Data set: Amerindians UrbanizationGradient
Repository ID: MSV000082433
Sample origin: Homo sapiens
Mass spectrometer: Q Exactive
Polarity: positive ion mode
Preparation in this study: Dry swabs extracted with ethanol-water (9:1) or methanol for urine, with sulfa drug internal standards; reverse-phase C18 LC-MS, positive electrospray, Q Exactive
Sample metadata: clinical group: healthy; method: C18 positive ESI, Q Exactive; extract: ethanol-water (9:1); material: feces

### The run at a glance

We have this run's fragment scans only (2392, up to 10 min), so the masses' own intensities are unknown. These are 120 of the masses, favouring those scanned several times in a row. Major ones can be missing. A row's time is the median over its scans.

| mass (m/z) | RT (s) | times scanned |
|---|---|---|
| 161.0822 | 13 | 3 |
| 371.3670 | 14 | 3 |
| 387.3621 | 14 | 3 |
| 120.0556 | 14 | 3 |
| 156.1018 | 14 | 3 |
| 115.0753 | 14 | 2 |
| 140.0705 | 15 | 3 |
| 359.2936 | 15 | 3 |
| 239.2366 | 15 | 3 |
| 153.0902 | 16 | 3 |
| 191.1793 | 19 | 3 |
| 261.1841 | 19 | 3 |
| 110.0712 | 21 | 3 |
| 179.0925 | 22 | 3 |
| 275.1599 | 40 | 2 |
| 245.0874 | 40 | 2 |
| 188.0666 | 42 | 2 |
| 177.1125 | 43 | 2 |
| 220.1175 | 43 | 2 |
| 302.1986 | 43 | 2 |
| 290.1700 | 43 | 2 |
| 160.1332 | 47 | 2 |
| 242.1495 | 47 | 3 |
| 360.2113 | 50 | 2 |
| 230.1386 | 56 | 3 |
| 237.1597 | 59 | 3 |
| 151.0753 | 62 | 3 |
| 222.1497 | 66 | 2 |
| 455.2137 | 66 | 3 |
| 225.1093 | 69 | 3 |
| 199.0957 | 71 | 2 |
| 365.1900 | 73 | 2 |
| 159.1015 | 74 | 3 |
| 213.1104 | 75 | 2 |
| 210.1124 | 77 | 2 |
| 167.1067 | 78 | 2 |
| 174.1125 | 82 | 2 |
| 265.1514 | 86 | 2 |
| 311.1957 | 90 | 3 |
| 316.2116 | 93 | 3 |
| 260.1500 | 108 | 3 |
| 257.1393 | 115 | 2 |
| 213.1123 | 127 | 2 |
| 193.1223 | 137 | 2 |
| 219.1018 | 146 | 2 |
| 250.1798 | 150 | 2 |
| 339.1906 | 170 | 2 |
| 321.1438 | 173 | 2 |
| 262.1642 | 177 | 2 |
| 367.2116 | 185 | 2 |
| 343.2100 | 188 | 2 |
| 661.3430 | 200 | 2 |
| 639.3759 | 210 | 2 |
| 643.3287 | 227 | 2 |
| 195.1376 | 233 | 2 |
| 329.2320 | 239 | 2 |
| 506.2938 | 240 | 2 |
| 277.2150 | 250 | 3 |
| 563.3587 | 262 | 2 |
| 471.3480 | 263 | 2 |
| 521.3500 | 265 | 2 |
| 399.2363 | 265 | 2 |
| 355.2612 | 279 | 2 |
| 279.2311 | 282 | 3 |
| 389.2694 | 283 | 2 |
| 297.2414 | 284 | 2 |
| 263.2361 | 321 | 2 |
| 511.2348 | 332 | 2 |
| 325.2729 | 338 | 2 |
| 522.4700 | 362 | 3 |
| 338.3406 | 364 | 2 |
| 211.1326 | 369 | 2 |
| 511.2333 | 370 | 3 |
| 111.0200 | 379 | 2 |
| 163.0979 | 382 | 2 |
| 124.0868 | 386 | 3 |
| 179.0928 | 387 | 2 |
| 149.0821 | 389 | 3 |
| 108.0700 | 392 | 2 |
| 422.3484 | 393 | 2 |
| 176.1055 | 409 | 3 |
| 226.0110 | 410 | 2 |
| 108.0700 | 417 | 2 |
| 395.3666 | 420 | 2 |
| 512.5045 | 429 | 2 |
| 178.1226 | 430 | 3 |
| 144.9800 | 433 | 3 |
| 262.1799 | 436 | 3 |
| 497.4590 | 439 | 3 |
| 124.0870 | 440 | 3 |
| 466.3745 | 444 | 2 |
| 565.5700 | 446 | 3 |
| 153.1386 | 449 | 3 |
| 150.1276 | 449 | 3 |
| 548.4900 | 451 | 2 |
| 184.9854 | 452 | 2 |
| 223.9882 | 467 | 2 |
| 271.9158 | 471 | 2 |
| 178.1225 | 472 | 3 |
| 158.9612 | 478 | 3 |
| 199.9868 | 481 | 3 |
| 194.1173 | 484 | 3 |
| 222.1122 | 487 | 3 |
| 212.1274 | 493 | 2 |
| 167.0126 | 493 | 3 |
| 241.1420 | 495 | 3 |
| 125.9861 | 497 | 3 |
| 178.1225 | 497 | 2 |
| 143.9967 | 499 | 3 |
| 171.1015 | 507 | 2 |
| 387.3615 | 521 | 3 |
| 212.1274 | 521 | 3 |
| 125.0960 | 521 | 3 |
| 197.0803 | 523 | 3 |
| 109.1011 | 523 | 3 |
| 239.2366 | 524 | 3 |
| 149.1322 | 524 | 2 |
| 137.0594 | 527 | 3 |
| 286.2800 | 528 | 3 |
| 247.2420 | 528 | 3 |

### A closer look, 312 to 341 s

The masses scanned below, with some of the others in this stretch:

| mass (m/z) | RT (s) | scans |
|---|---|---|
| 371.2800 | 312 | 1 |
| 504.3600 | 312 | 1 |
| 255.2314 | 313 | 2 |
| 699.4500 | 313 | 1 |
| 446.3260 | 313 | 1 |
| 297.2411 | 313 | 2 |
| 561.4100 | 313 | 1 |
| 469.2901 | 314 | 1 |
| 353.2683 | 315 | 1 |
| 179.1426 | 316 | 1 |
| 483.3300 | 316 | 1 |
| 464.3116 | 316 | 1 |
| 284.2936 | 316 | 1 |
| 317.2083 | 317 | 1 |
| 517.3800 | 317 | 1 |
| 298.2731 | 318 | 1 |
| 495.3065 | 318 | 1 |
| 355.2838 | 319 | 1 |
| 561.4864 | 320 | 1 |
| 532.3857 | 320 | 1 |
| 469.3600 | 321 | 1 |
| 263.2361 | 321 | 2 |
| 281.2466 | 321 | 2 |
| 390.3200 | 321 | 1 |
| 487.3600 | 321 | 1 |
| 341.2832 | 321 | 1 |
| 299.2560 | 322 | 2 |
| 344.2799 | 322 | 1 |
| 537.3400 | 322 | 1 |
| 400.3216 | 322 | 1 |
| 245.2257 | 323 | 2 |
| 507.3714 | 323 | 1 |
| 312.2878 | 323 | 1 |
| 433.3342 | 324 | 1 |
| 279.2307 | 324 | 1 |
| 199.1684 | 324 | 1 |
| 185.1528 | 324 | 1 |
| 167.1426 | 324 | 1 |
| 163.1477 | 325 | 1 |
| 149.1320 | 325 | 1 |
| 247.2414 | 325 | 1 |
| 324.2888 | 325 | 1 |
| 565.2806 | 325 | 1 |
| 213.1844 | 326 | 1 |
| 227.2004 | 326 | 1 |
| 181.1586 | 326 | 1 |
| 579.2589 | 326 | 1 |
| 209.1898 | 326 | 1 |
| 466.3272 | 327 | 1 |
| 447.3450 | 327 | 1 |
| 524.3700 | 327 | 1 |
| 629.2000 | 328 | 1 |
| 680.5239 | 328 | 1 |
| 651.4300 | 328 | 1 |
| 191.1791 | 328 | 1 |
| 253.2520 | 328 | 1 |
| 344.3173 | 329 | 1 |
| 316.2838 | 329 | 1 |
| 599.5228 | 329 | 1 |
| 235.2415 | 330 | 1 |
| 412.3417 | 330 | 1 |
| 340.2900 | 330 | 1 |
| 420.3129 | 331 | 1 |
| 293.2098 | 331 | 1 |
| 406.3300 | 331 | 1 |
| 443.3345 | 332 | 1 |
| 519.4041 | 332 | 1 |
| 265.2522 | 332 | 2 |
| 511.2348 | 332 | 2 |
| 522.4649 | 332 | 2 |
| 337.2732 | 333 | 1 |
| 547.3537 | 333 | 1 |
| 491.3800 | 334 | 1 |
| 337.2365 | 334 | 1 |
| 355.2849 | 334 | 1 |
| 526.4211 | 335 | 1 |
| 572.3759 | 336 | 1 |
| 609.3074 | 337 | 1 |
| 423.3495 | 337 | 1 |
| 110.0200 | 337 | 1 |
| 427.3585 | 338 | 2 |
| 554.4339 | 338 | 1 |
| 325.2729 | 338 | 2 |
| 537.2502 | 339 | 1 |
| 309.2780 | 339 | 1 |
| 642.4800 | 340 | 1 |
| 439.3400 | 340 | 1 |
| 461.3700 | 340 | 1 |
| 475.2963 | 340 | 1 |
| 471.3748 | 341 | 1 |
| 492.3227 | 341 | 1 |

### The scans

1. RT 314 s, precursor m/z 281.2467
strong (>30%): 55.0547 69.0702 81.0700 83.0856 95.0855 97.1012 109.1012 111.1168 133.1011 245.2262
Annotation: Composition C18H33O2+; not identified further. Class: Fatty Acyls.
Peaks: 245.2262 C18H29+; 133.1011 C10H13+; 111.1168 C8H15+; 109.1012 C8H13+; 97.1012 C7H13+; 95.0855 C7H11+; 83.0856 C6H11+; 81.0700 C6H9+; 69.0702 C5H9+; 55.0547 C4H7+

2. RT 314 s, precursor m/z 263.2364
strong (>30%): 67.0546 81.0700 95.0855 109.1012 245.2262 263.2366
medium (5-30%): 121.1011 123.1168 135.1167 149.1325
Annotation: Composition C18H31O+; not identified further. Class: Fatty Acyls.
Peaks: 263.2366 C18H31O+ (precursor); 245.2262 C18H29+; 149.1325 C11H17+; 135.1167 C10H15+; 123.1168 C9H15+; 109.1012 C8H13+; 95.0855 C7H11+; 81.0700 C6H9+; 67.0546 C5H7+

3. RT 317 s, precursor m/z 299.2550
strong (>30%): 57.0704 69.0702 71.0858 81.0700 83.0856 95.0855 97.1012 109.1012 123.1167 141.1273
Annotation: Likely formula C18H34O3 ([M+H]+, ion C18H35O3+). Class: Fatty Acyls.
Peaks: 141.1273 C9H17O+; 123.1167 C9H15+; 109.1012 C8H13+; 97.1012 C7H13+; 95.0855 C7H11+; 83.0856 C6H11+; 81.0700 C6H9+; 71.0858 C5H11+; 69.0702 C5H9+; 57.0704 C4H9+
Chance of each structure for C18H34O3 [M+H]+: 9-Oxooctadecanoic acid, CCCCCCCCCC(=O)CCCCCCCC(=O)O (0.46); 10-Oxooctadecanoic acid, CCCCCCCCC(=O)CCCCCCCCC(=O)O (0.05); FA 18:1+1O, CCCCCCCCC1OC1CCCCCCCC(=O)O (0.04); none of these (0.45)

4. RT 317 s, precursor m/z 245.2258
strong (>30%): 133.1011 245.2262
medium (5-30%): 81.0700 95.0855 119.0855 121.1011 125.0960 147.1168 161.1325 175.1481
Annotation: Composition C18H29+; not identified further.
Peaks: 245.2262 C18H29+ (precursor); 175.1481 C13H19+; 161.1325 C12H17+; 147.1168 C11H15+; 133.1011 C10H13+; 119.0855 C9H11+; 95.0855 C7H11+; 81.0700 C6H9+

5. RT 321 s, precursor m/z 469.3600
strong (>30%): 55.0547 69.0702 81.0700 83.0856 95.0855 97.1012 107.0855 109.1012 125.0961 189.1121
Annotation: Fragments with one fitting formula: 109.1012 C8H13+, 107.0855 C8H11+, 97.1012 C7H13+, 95.0855 C7H11+, 83.0856 C6H11+, 81.0700 C6H9+, 69.0702 C5H9+, 55.0547 C4H7+. Candidate ion formulas, none certain: C26H49N2O5+ 0.10.

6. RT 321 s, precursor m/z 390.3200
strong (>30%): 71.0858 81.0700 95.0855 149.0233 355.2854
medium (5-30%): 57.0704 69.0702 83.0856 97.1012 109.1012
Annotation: A weak lead: MG 18:1;O, C21H40O5, [M+NH4]+.
Peaks: 355.2854 C21H39O4+; 109.1012 C8H13+; 97.1012 C7H13+; 95.0855 C7H11+; 83.0856 C6H11+; 81.0700 C6H9+; 71.0858 C5H11+; 69.0702 C5H9+; 57.0704 C4H9+

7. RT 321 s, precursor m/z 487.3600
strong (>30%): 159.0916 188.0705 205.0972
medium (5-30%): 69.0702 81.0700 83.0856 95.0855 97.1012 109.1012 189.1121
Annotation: Fragments with one fitting formula: 159.0916 C10H11N2+, 109.1012 C8H13+, 97.1012 C7H13+, 95.0855 C7H11+, 83.0856 C6H11+, 81.0700 C6H9+, 69.0702 C5H9+. Often a marker: 159.0916 (tryptophan immonium); isomers are possible.

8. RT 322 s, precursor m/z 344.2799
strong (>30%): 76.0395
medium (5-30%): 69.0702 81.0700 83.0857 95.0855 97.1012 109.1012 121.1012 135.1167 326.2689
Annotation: Composition C19H38NO4+; not identified further. Class: Carboxylic acids and derivatives.
Peaks: 326.2689 C19H36NO3+; 135.1167 C10H15+; 109.1012 C8H13+; 97.1012 C7H13+; 95.0855 C7H11+; 83.0857 C6H11+; 81.0700 C6H9+; 76.0395 C2H6NO2+; 69.0702 C5H9+

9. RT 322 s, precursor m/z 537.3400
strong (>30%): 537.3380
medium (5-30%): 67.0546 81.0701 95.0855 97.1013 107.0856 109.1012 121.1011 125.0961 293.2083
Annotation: Best ion formula, uncertain: C28H50NaO8+.
Peaks: 537.3380 C28H50NaO8+ (precursor); 293.2083 C16H30NaO3+; 109.1012 C8H13+; 107.0856 C8H11+; 97.1013 C7H13+; 95.0855 C7H11+; 81.0701 C6H9+; 67.0546 C5H7+

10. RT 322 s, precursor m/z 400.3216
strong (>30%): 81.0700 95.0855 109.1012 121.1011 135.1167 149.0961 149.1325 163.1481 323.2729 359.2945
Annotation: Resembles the [M+H]+ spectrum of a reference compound (CC(CCC(=O)O)C1CCC2C3CCC4CC(NCC(=O)O)CCC4(C)C3CCC12C, m/z 434.3265); the precursor differs by -H2O2. That gives C26H41NO2 ([M+H]+). The scaffold is a hypothesis.
Peaks: 359.2945 C24H39O2+; 323.2729 C24H35+; 163.1481 C12H19+; 149.1325 C11H17+; 135.1167 C10H15+; 109.1012 C8H13+; 95.0855 C7H11+; 81.0700 C6H9+

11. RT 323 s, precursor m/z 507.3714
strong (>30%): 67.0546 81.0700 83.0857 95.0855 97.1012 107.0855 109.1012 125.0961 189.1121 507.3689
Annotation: Composition C30H51O6+; not identified further. This scan alone may not settle the call.
Peaks: 507.3689 C30H51O6+ (precursor); 189.1121 C9H17O4+; 109.1012 C8H13+; 107.0855 C8H11+; 97.1012 C7H13+; 95.0855 C7H11+; 83.0857 C6H11+; 81.0700 C6H9+; 67.0546 C5H7+

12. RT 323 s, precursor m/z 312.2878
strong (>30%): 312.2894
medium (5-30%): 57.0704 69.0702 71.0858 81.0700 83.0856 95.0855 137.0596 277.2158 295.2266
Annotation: Best ion formula, uncertain: C19H38NO2+.
Peaks: 312.2894 C19H38NO2+ (precursor); 95.0855 C7H11+; 83.0856 C6H11+; 81.0700 C6H9+; 71.0858 C5H11+; 69.0702 C5H9+; 57.0704 C4H9+

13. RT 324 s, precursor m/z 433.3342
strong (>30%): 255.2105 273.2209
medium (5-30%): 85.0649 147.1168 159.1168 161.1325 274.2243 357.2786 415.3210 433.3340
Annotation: [M+H]+ of C27H44O4; a weak lead is Barbourgenin, CC1C2C(CC3C4CCC5CC(O)CCC5(C)C4CCC32C)OC12CCC(CO)CO2 or something close to it.
Peaks: 433.3340 C27H45O4+ (precursor); 415.3210 C27H43O3+; 357.2786 C24H37O2+; 273.2209 C19H29O+; 255.2105 C19H27+; 161.1325 C12H17+; 159.1168 C12H15+; 147.1168 C11H15+; 85.0649 C5H9O+

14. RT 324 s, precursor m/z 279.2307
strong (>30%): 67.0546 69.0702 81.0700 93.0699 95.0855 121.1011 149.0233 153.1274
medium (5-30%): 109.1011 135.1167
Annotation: Composition C18H31O2+; not identified further. Class: Fatty Acyls.
Peaks: 153.1274 C10H17O+; 135.1167 C10H15+; 109.1011 C8H13+; 95.0855 C7H11+; 93.0699 C7H9+; 81.0700 C6H9+; 69.0702 C5H9+; 67.0546 C5H7+

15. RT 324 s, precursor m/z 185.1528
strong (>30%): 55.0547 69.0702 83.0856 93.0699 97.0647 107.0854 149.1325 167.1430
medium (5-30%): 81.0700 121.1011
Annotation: Likely delta-Undecalactone, CCCCCCC1CCCC(=O)O1 or a close isomer (C11H20O2, [M+H]+).
Peaks: 167.1430 C11H19O+; 149.1325 C11H17+; 107.0854 C8H11+; 97.0647 C6H9O+; 93.0699 C7H9+; 83.0856 C6H11+; 81.0700 C6H9+; 69.0702 C5H9+; 55.0547 C4H7+
Chance of each structure: delta-Undecalactone, CCCCCCC1CCCC(=O)O1 as [M+H]+ (0.22); 11-hydroxyundecanoic acid, O=C(O)CCCCCCCCCCO as [M+H-H2O]+ (0.06); CCCCCCC1(C)CCC(=O)O1 as [M+H]+ (0.04); none of these (0.68)

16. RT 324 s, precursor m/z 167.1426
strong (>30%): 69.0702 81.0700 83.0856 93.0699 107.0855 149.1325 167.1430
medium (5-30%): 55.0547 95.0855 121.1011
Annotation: Comes out with scan 15, and together they fit one molecule, C11H20O2, as [M+H]+ there and [M+H-H2O]+ here. So this ion is probably C11H19O+.
Peaks: 167.1430 C11H19O+ (precursor); 149.1325 C11H17+; 107.0855 C8H11+; 95.0855 C7H11+; 93.0699 C7H9+; 83.0856 C6H11+; 81.0700 C6H9+; 69.0702 C5H9+; 55.0547 C4H7+

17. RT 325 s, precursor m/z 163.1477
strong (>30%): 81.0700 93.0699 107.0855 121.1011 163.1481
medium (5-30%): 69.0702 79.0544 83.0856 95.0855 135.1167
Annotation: Composition C12H19+; not identified further. May be an in-source fragment.
Peaks: 163.1481 C12H19+ (precursor); 135.1167 C10H15+; 107.0855 C8H11+; 95.0855 C7H11+; 93.0699 C7H9+; 83.0856 C6H11+; 81.0700 C6H9+; 79.0544 C6H7+; 69.0702 C5H9+

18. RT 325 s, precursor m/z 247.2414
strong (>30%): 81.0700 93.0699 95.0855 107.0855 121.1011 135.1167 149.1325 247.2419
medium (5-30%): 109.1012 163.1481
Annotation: Composition C18H31+; not identified further.
Peaks: 247.2419 C18H31+ (precursor); 163.1481 C12H19+; 149.1325 C11H17+; 135.1167 C10H15+; 109.1012 C8H13+; 107.0855 C8H11+; 95.0855 C7H11+; 93.0699 C7H9+; 81.0700 C6H9+

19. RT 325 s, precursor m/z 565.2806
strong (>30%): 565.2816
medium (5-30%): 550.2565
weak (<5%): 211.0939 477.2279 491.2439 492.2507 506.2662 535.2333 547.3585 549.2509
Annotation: Best ion formula, uncertain: C34H37N4O4+. Class: Tetrapyrroles and derivatives.
Peaks: 565.2816 C34H37N4O4+ (precursor); 550.2565 C33H34N4O4+•; 549.2509 C33H33N4O4+; 535.2333 C32H31N4O4+; 492.2507 C33H34NO3+; 491.2439 C31H31N4O2+; 477.2279 C30H29N4O2+; 211.0939 C9H13N3O3+•

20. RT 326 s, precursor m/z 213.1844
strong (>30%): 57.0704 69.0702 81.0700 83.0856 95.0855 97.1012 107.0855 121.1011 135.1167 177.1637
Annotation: Composition C13H25O2+; not identified further.
Peaks: 177.1637 C13H21+; 135.1167 C10H15+; 107.0855 C8H11+; 97.1012 C7H13+; 95.0855 C7H11+; 83.0856 C6H11+; 81.0700 C6H9+; 69.0702 C5H9+; 57.0704 C4H9+
Chance of each structure: 13-Hydroxytridecanoic acid, O=C(O)CCCCCCCCCCCCO as [M+H-H2O]+ (0.04); delta-Tridecalactone, CCCCCCCCC1CCCC(=O)O1 as [M+H]+ (0.04); 8-hydroxytridecanoic acid, CCCCCC(O)CCCCCCC(=O)O as [M+H-H2O]+ (0.03); none of these (0.89)

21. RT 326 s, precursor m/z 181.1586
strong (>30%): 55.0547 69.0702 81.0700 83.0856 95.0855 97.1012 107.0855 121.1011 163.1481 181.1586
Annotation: Composition C12H21O+; not identified further.
Peaks: 181.1586 C12H21O+ (precursor); 163.1481 C12H19+; 107.0855 C8H11+; 97.1012 C7H13+; 95.0855 C7H11+; 83.0856 C6H11+; 81.0700 C6H9+; 69.0702 C5H9+; 55.0547 C4H7+

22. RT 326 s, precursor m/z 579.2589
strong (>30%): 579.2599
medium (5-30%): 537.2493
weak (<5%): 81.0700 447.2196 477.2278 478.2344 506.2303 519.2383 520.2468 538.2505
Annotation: Likely formula C34H34N4O5 ([M+H]+, ion C34H35N4O5+). Class: Tetrapyrroles and derivatives.
Peaks: 579.2599 C34H35N4O5+ (precursor); 537.2493 C32H33N4O4+; 519.2383 C32H31N4O3+; 506.2303 C33H32NO4+; 477.2278 C30H29N4O2+; 447.2196 C29H27N4O+; 81.0700 C6H9+

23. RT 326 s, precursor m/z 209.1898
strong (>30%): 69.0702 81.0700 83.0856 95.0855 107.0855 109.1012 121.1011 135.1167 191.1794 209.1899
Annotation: Composition C14H25O+; not identified further. Class: Fatty Acyls.
Peaks: 209.1899 C14H25O+ (precursor); 191.1794 C14H23+; 135.1167 C10H15+; 109.1012 C8H13+; 107.0855 C8H11+; 95.0855 C7H11+; 83.0856 C6H11+; 81.0700 C6H9+; 69.0702 C5H9+

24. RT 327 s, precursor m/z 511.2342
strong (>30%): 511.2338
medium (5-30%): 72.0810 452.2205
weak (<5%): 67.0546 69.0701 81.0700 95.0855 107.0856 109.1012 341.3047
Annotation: Fragments with one fitting formula: 109.1012 C8H13+, 107.0856 C8H11+, 95.0855 C7H11+, 81.0700 C6H9+, 72.0810 C4H10N+, 69.0701 C5H9+, 67.0546 C5H7+. Candidate ion formulas, none certain: C30H31N4O4+ 0.15.

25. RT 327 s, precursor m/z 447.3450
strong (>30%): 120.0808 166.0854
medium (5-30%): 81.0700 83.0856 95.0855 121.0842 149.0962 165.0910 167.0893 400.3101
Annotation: Fragments with one fitting formula: 120.0808 C8H10N+, 95.0855 C7H11+, 83.0856 C6H11+, 81.0700 C6H9+. Often a marker: 120.0808 (phenylalanine immonium); isomers are possible.

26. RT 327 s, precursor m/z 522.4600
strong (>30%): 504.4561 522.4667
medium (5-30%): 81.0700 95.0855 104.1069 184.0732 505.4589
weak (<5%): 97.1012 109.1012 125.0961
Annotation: Fragments with one fitting formula: 104.1069 C5H14NO+, 97.1012 C7H13+, 95.0855 C7H11+, 81.0700 C6H9+.

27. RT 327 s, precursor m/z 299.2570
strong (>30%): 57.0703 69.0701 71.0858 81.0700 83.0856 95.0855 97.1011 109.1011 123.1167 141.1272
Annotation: Composition C18H35O3+; not identified further. Class: Fatty Acyls.
Peaks: 141.1272 C9H17O+; 123.1167 C9H15+; 109.1011 C8H13+; 97.1011 C7H13+; 95.0855 C7H11+; 83.0856 C6H11+; 81.0700 C6H9+; 71.0858 C5H11+; 69.0701 C5H9+; 57.0703 C4H9+

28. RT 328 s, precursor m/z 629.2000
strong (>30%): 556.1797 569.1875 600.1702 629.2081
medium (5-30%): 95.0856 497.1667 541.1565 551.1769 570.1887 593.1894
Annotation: Fragments with one fitting formula: 95.0856 C7H11+.

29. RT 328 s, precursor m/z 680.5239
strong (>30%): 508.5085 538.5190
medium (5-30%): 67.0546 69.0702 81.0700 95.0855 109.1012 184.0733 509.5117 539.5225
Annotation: Fragments with one fitting formula: 109.1012 C8H13+, 95.0855 C7H11+, 81.0700 C6H9+, 69.0702 C5H9+, 67.0546 C5H7+. Candidate ion formulas, none certain: C43H70NO5+ 0.36.

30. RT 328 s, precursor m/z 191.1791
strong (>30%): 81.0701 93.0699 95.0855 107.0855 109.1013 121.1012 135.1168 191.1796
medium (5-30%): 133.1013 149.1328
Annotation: Composition C14H23+; not identified further.
Peaks: 191.1796 C14H23+ (precursor); 149.1328 C11H17+; 135.1168 C10H15+; 133.1013 C10H13+; 109.1013 C8H13+; 107.0855 C8H11+; 95.0855 C7H11+; 93.0699 C7H9+; 81.0701 C6H9+

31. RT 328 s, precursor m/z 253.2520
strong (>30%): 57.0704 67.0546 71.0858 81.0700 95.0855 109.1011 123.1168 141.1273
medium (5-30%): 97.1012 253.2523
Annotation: Composition C17H33O+; not identified further. Class: Fatty Acyls.
Peaks: 253.2523 C17H33O+ (precursor); 141.1273 C9H17O+; 123.1168 C9H15+; 109.1011 C8H13+; 97.1012 C7H13+; 95.0855 C7H11+; 81.0700 C6H9+; 71.0858 C5H11+; 67.0546 C5H7+; 57.0704 C4H9+

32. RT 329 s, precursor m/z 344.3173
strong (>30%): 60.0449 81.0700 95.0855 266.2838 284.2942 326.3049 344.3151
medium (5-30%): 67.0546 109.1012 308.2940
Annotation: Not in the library, but it fragments like Cer 20:0;O3 offset by -15.9949 = -O. Ion C20H42NO3+, neutral C20H41NO3. Treat the relationship as a lead only.
Peaks: 344.3151 C20H42NO3+ (precursor); 326.3049 C20H40NO2+; 308.2940 C20H38NO+; 284.2942 C18H38NO+; 266.2838 C18H36N+; 109.1012 C8H13+; 95.0855 C7H11+; 81.0700 C6H9+; 67.0546 C5H7+; 60.0449 C2H6NO+

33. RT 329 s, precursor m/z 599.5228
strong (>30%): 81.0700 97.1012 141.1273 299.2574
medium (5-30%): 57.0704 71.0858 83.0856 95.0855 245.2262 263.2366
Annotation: Candidate ion formulas, none certain: C36H71O6+ 0.74. If right, neutral C36H70O6, [M+H]+. If C36H71O6+: assigned ions: 299.2574 C18H35O3+, 263.2366 C18H31O+, 245.2262 C18H29+, 141.1273 C9H17O+, 97.1012 C7H13+, 95.0855 C7H11+, 83.0856 C6H11+, 81.0700 C6H9+, 71.0858 C5H11+, 57.0704 C4H9+.

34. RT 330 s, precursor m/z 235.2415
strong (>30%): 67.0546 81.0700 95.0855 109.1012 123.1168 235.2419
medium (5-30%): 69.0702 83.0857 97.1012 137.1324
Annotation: Composition C17H31+; not identified further.
Peaks: 235.2419 C17H31+ (precursor); 137.1324 C10H17+; 123.1168 C9H15+; 109.1012 C8H13+; 97.1012 C7H13+; 95.0855 C7H11+; 83.0857 C6H11+; 81.0700 C6H9+; 69.0702 C5H9+; 67.0546 C5H7+
Chance of each structure: heptadeca-8,10-dien-7-ol, CCCCCCC=CC=CC(O)CCCCCC as [M+H-H2O]+ (0.13); heptadeca-9,11-dien-8-ol, CCCCCC=CC=CC(O)CCCCCCC as [M+H-H2O]+ (0.13); heptadeca-7,9-dien-6-ol, CCCCCCCC=CC=CC(O)CCCCC as [M+H-H2O]+ (0.13); 3Z,6Z,9Z-Heptadecatriene, CCC=CCC=CCC=CCCCCCCC as [M+H]+ (0.08); none of these (0.53)

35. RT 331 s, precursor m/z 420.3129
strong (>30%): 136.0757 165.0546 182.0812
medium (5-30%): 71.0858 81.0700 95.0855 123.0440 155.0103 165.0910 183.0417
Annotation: Putatively Tyr-C16:0 (C25H41NO4, [M+H]+): c1cc(O)ccc1CC(NC(=O)CCCCCCCCCCCCCCC)C(=O)O Chain, branch and double-bond positions are not determined. Compound class: Carboxylic acids and derivatives.
Peaks: 182.0812 C9H12NO3+; 165.0910 C10H13O2+; 165.0546 C9H9O3+; 136.0757 C8H10NO+; 123.0440 C7H7O2+; 95.0855 C7H11+; 81.0700 C6H9+; 71.0858 C5H11+

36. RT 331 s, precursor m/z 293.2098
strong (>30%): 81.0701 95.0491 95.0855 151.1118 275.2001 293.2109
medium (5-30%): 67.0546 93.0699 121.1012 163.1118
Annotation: Composition C18H29O3+; not identified further.
Peaks: 293.2109 C18H29O3+ (precursor); 275.2001 C18H27O2+; 163.1118 C11H15O+; 151.1118 C10H15O+; 95.0855 C7H11+; 95.0491 C6H7O+; 93.0699 C7H9+; 81.0701 C6H9+; 67.0546 C5H7+

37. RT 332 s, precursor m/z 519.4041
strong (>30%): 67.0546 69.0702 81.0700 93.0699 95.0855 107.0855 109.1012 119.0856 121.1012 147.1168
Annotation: Best ion formula, uncertain: C32H55O5+.
Peaks: 147.1168 C11H15+; 119.0856 C9H11+; 109.1012 C8H13+; 107.0855 C8H11+; 95.0855 C7H11+; 93.0699 C7H9+; 81.0700 C6H9+; 69.0702 C5H9+; 67.0546 C5H7+

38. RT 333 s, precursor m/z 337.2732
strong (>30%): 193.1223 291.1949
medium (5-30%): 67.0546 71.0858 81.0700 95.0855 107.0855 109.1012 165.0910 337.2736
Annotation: Composition C21H37O3+; not identified further.
Peaks: 337.2736 C21H37O3+ (precursor); 193.1223 C12H17O2+; 165.0910 C10H13O2+; 109.1012 C8H13+; 107.0855 C8H11+; 95.0855 C7H11+; 81.0700 C6H9+; 71.0858 C5H11+; 67.0546 C5H7+

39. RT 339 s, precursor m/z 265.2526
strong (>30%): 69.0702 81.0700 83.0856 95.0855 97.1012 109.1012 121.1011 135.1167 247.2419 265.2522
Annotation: Composition C18H33O+; not identified further. Class: Fatty Acyls.
Peaks: 265.2522 C18H33O+ (precursor); 247.2419 C18H31+; 135.1167 C10H15+; 109.1012 C8H13+; 97.1012 C7H13+; 95.0855 C7H11+; 83.0856 C6H11+; 81.0700 C6H9+; 69.0702 C5H9+

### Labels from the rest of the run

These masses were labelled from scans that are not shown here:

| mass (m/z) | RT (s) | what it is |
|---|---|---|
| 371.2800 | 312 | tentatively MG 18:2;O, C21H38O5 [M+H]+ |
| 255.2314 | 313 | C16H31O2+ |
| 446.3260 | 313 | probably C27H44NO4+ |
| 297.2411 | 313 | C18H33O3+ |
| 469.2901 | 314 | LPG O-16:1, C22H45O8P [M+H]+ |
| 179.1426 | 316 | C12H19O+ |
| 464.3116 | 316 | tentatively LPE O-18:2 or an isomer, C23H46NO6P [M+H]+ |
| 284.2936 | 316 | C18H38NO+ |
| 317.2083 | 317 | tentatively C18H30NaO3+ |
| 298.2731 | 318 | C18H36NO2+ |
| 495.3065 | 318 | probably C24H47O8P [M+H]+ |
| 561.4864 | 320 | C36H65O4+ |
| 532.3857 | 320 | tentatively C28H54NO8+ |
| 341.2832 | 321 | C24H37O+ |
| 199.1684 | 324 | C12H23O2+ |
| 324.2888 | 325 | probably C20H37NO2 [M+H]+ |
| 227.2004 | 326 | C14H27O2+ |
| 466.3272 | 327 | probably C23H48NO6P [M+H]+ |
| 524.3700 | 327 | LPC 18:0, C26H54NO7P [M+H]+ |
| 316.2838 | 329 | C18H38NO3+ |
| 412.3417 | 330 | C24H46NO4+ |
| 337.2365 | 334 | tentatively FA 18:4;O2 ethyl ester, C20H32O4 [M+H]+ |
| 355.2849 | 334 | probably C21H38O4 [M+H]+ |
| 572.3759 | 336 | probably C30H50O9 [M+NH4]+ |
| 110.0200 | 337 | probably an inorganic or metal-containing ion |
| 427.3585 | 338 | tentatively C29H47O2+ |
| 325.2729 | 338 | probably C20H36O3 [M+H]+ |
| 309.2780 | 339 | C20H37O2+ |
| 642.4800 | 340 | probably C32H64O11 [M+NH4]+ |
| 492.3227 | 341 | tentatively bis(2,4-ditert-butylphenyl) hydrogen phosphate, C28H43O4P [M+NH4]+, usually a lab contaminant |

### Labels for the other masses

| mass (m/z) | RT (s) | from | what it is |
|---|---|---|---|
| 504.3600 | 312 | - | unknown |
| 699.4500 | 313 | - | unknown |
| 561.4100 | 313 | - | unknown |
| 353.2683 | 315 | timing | probably [M+H-H2O]+ of the molecule that gives 371.2800 (tentatively MG 18:2;O) |
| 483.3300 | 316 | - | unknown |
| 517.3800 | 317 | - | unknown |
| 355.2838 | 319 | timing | probably [M+H-H2O]+ of the molecule that gives 390.3200 (tentatively MG 18:1;O) |
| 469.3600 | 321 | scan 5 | unknown |
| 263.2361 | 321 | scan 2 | C18H31O+ |
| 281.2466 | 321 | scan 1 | C18H33O2+ |
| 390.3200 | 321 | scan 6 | tentatively MG 18:1;O, C21H40O5 [M+NH4]+ |
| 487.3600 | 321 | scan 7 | unknown |
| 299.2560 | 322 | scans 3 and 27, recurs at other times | probably C18H34O3 [M+H]+ (perhaps background, or a peak's tail) |
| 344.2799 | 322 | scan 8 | C19H38NO4+ |
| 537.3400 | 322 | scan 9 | tentatively C28H50NaO8+ |
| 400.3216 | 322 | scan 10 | probably C26H41NO2 [M+H]+ |
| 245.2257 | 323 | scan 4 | C18H29+ |
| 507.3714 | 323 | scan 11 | probably C30H51O6+ |
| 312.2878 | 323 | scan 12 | tentatively C19H38NO2+ |
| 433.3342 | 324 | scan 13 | tentatively Barbourgenin or an isomer, C27H44O4 [M+H]+ |
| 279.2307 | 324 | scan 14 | C18H31O2+ |
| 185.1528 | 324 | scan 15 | likely delta-Undecalactone or an isomer, C11H20O2 [M+H]+ |
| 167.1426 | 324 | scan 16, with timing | probably [M+H-H2O]+ of the molecule that gives 185.1528 (likely delta-Undecalactone or an isomer) |
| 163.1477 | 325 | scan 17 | C12H19+ |
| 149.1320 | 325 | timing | probably [M+H-2H2O]+ of the molecule that gives 185.1528 (likely delta-Undecalactone or an isomer) |
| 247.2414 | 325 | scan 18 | C18H31+ |
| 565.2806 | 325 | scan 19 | tentatively C34H37N4O4+ |
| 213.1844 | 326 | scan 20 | C13H25O2+ |
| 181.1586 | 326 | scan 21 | C12H21O+ |
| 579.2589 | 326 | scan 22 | probably C34H34N4O5 [M+H]+ |
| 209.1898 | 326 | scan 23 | C14H25O+ |
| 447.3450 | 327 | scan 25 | unknown |
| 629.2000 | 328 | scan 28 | unknown |
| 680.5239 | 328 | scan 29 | unknown |
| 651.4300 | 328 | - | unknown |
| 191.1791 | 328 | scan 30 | C14H23+ |
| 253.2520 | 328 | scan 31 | C17H33O+ |
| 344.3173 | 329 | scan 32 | C20H42NO3+ |
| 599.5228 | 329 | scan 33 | unknown |
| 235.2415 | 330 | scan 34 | C17H31+ |
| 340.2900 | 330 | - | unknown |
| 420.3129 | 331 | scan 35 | putatively Tyr-C16:0 or an isomer, C25H41NO4 [M+H]+ |
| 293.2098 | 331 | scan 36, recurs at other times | C18H29O3+ (perhaps background, or a peak's tail) |
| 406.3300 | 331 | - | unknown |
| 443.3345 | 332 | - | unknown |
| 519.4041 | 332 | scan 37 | tentatively C32H55O5+ |
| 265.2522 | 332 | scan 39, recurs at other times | C18H33O+ (perhaps background, or a peak's tail) |
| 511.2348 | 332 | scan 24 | unknown |
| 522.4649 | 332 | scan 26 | unknown |
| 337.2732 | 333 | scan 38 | C21H37O3+ |
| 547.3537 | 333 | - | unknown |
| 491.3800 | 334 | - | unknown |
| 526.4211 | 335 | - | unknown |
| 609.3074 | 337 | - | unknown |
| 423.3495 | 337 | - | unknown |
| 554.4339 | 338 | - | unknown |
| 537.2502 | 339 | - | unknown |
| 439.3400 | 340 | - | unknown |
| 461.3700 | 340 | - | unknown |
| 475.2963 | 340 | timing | probably [M+H]+ of the molecule that gives 492.3227 (C28H43O4P), usually a lab contaminant |
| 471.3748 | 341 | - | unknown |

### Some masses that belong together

- At 312 s, 2 masses probably come from one molecule, tentatively MG 18:2;O (C21H38O5): 371.2800 [M+H]+ and 353.2683 [M+H-H2O]+.
- At 321 s, 2 masses probably come from one molecule, tentatively MG 18:1;O (C21H40O5): 390.3200 [M+NH4]+ and 355.2838 [M+H-H2O]+.
- At 324 s, 3 masses probably come from one molecule, likely delta-Undecalactone or an isomer (C11H20O2): 185.1528 [M+H]+, 167.1426 [M+H-H2O]+ and 149.1320 [M+H-2H2O]+.
- At 341 s, 2 masses probably come from one molecule, tentatively bis(2,4-ditert-butylphenyl) hydrogen phosphate (C28H43O4P), usually a lab contaminant: 492.3227 [M+NH4]+ and 475.2963 [M+H]+.